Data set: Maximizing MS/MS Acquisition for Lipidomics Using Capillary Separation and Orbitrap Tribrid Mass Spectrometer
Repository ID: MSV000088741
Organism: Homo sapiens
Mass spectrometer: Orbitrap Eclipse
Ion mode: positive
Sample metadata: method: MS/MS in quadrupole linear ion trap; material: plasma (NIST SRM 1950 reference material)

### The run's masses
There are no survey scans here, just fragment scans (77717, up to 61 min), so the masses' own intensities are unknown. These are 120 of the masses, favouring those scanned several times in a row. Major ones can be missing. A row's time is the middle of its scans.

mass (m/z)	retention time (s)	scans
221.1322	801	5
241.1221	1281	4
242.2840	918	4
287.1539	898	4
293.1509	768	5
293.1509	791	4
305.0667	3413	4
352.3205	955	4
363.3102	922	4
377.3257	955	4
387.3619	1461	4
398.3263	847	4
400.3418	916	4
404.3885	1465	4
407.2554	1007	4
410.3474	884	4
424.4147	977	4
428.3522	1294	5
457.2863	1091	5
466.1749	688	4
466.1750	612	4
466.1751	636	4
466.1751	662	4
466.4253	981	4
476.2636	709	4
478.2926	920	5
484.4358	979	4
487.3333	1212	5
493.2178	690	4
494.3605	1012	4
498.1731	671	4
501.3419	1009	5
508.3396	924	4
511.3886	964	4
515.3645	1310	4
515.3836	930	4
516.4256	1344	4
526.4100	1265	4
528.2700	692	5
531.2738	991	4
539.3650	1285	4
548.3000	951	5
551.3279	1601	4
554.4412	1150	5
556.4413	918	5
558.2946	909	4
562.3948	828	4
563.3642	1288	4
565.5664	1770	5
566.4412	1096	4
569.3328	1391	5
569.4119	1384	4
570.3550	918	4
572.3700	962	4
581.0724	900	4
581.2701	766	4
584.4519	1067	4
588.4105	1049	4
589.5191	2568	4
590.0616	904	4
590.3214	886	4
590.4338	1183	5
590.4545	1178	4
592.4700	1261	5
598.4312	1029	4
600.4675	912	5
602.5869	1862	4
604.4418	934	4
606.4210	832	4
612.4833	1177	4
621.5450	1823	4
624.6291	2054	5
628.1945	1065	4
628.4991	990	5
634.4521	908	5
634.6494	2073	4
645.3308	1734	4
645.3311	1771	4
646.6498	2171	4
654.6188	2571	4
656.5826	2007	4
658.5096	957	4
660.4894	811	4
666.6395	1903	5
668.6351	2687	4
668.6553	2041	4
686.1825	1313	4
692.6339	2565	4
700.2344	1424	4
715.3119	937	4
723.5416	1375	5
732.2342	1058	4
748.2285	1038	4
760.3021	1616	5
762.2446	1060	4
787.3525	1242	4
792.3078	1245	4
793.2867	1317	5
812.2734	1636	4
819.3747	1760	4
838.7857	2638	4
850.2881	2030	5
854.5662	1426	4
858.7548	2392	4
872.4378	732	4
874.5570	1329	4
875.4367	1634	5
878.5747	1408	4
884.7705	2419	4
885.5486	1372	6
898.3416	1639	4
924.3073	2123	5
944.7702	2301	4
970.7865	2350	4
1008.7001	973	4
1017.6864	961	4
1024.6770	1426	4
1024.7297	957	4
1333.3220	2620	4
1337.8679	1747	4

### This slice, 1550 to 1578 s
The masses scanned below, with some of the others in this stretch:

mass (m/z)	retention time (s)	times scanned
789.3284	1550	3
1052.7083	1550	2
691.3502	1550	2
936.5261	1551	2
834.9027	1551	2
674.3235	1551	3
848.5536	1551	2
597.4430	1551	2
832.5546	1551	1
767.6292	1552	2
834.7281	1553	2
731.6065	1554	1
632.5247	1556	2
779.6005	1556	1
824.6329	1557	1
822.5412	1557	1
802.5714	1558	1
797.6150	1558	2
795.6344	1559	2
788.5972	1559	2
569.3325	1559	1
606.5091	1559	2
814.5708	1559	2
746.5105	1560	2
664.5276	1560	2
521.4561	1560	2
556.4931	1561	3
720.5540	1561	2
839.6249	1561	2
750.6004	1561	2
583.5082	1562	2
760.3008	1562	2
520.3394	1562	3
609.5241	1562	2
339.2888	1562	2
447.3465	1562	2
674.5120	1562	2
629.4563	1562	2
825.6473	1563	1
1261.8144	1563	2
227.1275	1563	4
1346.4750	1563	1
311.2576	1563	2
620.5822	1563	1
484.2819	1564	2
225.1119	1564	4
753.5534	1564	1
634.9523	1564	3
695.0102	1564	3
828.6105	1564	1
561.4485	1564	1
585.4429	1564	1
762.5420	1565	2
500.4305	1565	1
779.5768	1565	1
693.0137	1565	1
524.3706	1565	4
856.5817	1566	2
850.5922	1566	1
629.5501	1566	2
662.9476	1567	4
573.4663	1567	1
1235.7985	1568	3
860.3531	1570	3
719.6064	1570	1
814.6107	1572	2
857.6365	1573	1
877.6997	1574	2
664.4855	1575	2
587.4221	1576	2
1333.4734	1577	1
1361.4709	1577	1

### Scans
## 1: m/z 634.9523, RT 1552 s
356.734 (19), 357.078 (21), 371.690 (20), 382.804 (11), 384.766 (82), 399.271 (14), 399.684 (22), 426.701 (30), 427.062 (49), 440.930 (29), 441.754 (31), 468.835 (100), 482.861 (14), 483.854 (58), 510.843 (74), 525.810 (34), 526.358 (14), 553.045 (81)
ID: Reads as inorganic or metal-containing ion.

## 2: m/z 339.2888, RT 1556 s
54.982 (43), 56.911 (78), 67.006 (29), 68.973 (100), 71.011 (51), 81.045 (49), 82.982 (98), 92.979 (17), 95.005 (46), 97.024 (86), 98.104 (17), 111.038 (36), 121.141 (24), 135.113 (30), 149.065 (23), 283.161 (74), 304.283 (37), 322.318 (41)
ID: No annotation.

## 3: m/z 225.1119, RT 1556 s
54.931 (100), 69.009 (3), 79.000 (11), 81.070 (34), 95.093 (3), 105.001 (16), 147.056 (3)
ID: The ion is C12H17O4+. A better scan would help confirm this. Some main peaks are unassigned, so the spectrum may be mixed.

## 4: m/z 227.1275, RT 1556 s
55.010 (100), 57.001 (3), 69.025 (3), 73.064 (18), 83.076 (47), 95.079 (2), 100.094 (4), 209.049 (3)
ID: Best ion formula, uncertain: C12H19O4+. A better scan would help confirm this. Some main peaks are unassigned, so the spectrum may be mixed.

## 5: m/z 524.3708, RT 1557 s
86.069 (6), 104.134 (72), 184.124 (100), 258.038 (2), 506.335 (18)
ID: The ion is C26H55NO7P+.

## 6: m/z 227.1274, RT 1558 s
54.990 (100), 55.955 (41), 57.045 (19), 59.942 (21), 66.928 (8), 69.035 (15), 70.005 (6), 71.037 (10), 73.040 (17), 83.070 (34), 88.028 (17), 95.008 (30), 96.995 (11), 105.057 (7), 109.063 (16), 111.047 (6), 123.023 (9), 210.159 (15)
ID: Best ion formula, uncertain: C12H19O4+. A better scan would help confirm this. Some main peaks are unassigned, so the spectrum may be mixed.

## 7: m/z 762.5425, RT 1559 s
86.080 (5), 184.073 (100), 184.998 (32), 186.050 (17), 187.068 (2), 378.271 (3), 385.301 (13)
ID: ether phosphatidylcholine; PC O-36:7; C44H76NO7P; [M+H]+.
Peak assignments:
184.073 C5H15NO4P+

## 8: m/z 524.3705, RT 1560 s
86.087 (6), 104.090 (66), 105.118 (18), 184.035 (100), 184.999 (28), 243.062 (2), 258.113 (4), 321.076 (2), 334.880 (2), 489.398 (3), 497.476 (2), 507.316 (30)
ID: Best ion formula, uncertain: C26H55NO7P+.

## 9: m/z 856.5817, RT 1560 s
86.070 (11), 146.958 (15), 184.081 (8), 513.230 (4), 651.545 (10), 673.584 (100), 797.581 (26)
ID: The ion is C48H84NNaO8P+. A better scan would help confirm this.

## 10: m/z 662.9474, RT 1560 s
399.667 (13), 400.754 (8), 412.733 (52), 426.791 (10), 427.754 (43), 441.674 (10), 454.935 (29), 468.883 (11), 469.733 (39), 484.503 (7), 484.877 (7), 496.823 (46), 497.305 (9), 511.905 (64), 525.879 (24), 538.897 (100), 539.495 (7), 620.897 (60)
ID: Reads as inorganic or metal-containing ion.

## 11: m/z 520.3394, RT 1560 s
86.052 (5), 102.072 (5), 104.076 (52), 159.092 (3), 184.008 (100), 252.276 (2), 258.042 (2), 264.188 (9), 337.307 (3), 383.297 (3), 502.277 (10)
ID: Best ion formula, uncertain: C26H51NO7P+. A better scan would help confirm this.

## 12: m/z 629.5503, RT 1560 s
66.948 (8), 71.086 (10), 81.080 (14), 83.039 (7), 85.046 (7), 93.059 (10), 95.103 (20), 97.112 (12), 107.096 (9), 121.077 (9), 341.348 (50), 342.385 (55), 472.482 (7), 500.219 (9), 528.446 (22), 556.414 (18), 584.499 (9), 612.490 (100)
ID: Best ion formula, uncertain: C41H73O4+. A better scan would help confirm this. Some main peaks are unassigned, so the spectrum may be mixed.

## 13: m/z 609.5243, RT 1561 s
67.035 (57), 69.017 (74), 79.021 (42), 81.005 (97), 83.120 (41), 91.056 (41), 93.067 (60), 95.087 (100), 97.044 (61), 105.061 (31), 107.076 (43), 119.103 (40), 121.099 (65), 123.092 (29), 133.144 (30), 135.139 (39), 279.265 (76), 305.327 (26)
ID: Not annotated.

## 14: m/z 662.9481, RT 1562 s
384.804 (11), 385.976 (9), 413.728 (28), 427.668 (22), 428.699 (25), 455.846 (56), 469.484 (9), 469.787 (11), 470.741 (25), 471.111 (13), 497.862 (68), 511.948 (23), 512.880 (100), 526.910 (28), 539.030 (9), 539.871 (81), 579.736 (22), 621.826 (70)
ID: Reads as inorganic or metal-containing ion.

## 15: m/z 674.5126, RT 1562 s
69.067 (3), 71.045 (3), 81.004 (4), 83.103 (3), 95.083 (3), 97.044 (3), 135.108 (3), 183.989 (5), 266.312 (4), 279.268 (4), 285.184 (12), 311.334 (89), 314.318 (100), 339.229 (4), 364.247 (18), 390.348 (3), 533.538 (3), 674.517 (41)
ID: Best ion formula, uncertain: C37H73NO7P+.
Peak assignments:
285.184 C19H25O2+
364.247 C21H34NO4+
674.517 C37H73NO7P+ (precursor)

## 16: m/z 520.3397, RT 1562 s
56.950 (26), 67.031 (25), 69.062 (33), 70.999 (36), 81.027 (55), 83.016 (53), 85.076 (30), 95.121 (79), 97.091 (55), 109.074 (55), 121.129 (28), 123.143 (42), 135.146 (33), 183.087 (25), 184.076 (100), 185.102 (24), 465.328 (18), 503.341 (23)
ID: A weak lead: LPC 18:2, C26H50NO7P, [M+H]+. Some main peaks are unassigned, so the spectrum may be mixed.

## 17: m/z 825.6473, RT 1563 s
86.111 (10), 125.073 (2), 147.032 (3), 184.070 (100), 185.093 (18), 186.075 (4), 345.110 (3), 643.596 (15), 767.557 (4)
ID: Best ion formula, uncertain: C47H90N2O7P+.

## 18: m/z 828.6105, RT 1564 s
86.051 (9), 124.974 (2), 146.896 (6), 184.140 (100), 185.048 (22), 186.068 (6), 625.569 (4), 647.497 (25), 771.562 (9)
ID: Best ion formula, uncertain: C46H87NO9P+. Another ion of the same compound would help confirm this. Some main peaks are unassigned, so the spectrum may be mixed.

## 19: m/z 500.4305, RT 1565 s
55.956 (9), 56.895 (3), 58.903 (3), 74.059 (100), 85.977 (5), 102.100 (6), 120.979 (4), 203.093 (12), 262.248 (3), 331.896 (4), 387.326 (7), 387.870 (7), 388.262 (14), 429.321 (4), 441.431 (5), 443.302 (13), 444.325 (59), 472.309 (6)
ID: Best ion formula, uncertain: C29H58NO5+.
Peak assignments:
74.059 C3H8NO+
387.326 C26H43O2+

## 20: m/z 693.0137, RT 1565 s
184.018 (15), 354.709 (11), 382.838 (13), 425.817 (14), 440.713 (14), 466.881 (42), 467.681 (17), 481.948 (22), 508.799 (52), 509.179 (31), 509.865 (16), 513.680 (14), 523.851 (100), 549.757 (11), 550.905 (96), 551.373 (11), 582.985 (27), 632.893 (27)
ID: Reads as inorganic or metal-containing ion.

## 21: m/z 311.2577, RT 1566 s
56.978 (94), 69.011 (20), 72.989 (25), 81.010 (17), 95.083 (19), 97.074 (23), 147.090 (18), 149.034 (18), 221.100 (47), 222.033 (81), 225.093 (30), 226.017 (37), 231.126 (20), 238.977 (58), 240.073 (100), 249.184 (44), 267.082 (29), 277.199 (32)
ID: Unassigned.

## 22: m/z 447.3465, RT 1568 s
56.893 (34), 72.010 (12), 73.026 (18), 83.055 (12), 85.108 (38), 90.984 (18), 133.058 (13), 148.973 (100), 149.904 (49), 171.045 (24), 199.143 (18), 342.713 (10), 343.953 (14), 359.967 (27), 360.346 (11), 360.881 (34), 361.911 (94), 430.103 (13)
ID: Best ion formula, uncertain: C28H47O4+. Some main peaks are unassigned, so the spectrum may be mixed.

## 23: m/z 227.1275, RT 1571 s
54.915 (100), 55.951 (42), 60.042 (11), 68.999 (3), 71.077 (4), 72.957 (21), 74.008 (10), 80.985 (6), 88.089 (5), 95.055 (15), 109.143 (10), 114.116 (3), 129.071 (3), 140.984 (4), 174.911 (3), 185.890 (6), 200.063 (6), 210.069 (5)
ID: Best ion formula, uncertain: C12H19O4+. A better scan would help confirm this. Some main peaks are unassigned, so the spectrum may be mixed.

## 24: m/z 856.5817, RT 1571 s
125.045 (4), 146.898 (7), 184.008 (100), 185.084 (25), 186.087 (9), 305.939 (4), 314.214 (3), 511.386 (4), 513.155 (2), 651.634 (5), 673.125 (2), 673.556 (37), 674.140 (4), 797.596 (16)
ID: Best ion formula, uncertain: C48H84NNaO8P+. A better scan would help confirm this.

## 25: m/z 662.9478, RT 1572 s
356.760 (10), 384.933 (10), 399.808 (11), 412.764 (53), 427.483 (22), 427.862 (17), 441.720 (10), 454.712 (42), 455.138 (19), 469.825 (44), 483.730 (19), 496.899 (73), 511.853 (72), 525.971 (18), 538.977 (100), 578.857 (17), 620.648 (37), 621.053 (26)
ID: Reads as inorganic or metal-containing ion.

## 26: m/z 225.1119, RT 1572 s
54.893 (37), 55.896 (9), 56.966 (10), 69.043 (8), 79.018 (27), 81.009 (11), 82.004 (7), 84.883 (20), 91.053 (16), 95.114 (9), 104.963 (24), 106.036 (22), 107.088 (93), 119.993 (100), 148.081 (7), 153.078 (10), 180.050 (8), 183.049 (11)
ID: The ion is C12H17O4+. A better scan would help confirm this. Some main peaks are unassigned, so the spectrum may be mixed.

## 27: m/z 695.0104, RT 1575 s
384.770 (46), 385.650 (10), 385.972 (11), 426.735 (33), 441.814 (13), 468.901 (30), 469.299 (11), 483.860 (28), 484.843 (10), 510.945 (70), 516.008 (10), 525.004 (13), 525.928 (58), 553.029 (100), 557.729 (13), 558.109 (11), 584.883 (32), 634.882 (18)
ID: Reads as inorganic or metal-containing ion.

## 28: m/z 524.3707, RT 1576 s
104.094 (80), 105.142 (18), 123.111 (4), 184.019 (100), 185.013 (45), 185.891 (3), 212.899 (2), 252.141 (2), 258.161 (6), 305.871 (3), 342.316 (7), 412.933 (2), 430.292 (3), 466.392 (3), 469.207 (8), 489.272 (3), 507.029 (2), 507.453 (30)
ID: The ion is C26H55NO7P+. A better scan would help confirm this. Some main peaks are unassigned, so the spectrum may be mixed.

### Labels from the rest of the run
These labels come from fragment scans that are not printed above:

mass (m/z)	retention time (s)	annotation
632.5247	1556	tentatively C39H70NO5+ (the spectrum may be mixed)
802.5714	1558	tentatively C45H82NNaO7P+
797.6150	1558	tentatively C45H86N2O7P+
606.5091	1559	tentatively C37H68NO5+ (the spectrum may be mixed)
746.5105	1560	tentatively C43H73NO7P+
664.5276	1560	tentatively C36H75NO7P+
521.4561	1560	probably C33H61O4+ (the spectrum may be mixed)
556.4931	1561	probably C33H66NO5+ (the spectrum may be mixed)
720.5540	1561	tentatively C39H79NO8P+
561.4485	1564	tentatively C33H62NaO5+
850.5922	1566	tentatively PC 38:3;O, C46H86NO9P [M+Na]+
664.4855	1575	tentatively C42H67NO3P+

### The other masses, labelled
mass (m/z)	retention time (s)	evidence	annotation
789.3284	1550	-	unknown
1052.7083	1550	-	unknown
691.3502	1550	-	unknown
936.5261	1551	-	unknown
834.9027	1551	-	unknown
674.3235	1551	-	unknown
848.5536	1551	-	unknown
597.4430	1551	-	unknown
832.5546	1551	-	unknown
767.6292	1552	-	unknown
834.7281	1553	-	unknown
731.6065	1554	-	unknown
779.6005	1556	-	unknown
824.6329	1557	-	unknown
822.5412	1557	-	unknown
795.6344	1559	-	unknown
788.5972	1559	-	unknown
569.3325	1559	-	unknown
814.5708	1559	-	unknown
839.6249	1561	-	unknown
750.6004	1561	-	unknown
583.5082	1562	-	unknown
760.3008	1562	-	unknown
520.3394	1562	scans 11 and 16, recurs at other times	tentatively LPC 18:2, C26H50NO7P [M+H]+ (the spectrum may be mixed) (perhaps background, or a peak's tail)
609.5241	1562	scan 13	unknown
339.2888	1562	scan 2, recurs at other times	unknown (perhaps background, or a peak's tail)
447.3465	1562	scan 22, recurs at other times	tentatively C28H47O4+ (the spectrum may be mixed) (perhaps background, or a peak's tail)
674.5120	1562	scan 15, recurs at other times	tentatively C37H73NO7P+ (perhaps background, or a peak's tail)
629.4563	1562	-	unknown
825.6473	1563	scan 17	tentatively C47H90N2O7P+
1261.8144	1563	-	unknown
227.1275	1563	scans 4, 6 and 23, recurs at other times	tentatively C12H19O4+ (the spectrum may be mixed) (perhaps background, or a peak's tail)
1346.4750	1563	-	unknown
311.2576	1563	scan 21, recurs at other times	unknown (perhaps background, or a peak's tail)
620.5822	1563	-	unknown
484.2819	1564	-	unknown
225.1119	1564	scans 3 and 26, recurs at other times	probably C12H17O4+ (the spectrum may be mixed) (perhaps background, or a peak's tail)
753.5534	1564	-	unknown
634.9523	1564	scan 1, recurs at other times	probably an inorganic or metal-containing ion (perhaps background, or a peak's tail)
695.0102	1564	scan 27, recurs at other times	probably an inorganic or metal-containing ion (perhaps background, or a peak's tail)
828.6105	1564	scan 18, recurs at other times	tentatively C46H87NO9P+ (the spectrum may be mixed) (perhaps background, or a peak's tail)
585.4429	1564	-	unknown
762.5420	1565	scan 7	PC O-36:7, C44H76NO7P [M+H]+
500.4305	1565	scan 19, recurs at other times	tentatively C29H58NO5+ (perhaps background, or a peak's tail)
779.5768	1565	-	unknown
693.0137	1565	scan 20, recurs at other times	probably an inorganic or metal-containing ion (perhaps background, or a peak's tail)
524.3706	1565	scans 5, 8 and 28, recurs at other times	C26H55NO7P+ (perhaps background, or a peak's tail)
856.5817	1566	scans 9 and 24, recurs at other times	probably C48H84NNaO8P+ (perhaps background, or a peak's tail)
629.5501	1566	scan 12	tentatively C41H73O4+ (the spectrum may be mixed)
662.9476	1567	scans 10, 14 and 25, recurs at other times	probably an inorganic or metal-containing ion (perhaps background, or a peak's tail)
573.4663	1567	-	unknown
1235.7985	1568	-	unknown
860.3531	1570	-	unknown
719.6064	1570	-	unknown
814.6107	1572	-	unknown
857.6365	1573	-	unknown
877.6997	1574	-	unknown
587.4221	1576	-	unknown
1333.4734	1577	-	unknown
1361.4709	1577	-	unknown